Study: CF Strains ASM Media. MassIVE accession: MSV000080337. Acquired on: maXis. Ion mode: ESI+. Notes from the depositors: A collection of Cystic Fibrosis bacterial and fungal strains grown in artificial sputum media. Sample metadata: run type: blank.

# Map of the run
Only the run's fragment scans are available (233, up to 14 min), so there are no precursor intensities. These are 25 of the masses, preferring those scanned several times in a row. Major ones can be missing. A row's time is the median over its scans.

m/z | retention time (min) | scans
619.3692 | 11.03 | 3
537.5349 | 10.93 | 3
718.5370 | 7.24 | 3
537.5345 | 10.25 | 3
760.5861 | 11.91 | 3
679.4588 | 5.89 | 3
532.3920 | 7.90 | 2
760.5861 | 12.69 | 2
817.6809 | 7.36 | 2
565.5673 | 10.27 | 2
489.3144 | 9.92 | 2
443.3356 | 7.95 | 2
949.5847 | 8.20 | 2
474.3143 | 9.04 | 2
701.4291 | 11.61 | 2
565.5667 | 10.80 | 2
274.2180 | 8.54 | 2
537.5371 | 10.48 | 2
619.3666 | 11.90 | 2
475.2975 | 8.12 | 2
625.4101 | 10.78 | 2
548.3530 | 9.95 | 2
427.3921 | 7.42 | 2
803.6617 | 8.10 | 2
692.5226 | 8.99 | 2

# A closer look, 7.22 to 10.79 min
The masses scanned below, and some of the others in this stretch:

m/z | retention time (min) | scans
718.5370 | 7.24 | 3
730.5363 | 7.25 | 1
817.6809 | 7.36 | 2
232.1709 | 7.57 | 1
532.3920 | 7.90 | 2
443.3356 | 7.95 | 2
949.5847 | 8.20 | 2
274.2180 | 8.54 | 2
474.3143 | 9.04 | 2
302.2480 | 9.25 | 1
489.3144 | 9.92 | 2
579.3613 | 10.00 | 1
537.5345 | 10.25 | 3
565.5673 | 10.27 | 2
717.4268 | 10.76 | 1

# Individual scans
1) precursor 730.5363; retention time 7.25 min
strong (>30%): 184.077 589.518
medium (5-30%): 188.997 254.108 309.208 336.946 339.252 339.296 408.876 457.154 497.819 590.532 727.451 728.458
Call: Ion formula probably C40H77NO8P+. Class: Glycerophospholipids.
Peak assignments:
184.077 C12H10NO+
339.252 C20H35O4+
589.518 C38H69O4+

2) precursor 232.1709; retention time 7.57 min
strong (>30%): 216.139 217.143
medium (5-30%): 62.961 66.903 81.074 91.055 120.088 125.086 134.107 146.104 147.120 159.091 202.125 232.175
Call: Ion formula probably C15H22NO+. Much of the strong signal is not assigned to this ion.

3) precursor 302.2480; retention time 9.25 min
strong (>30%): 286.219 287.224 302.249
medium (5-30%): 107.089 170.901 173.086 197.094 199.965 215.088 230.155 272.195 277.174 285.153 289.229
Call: Ion formula probably C20H32NO+.

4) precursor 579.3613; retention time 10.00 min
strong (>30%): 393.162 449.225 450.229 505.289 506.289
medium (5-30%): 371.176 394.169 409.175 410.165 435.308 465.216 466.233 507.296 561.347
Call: Ranked ion formulas (unconfirmed): C38H47N2O3+ 0.17.

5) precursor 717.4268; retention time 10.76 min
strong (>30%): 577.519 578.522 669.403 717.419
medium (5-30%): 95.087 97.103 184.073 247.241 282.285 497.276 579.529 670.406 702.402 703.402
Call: By mass alone: 95.087 C7H11+.

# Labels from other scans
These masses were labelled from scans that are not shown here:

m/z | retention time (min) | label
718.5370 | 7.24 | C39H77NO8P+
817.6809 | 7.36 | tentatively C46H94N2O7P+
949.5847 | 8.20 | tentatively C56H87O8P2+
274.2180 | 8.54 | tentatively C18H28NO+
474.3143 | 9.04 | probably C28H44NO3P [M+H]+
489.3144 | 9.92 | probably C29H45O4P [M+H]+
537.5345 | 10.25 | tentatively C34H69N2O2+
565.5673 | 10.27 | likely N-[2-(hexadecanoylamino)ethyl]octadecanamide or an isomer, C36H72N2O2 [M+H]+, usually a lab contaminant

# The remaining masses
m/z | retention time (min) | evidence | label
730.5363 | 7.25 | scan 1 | tentatively C40H77NO8P+
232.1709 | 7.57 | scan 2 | tentatively C15H22NO+ (the spectrum may be mixed)
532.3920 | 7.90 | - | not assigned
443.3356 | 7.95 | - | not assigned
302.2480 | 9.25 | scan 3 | tentatively C20H32NO+
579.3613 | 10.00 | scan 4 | not assigned
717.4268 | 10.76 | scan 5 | not assigned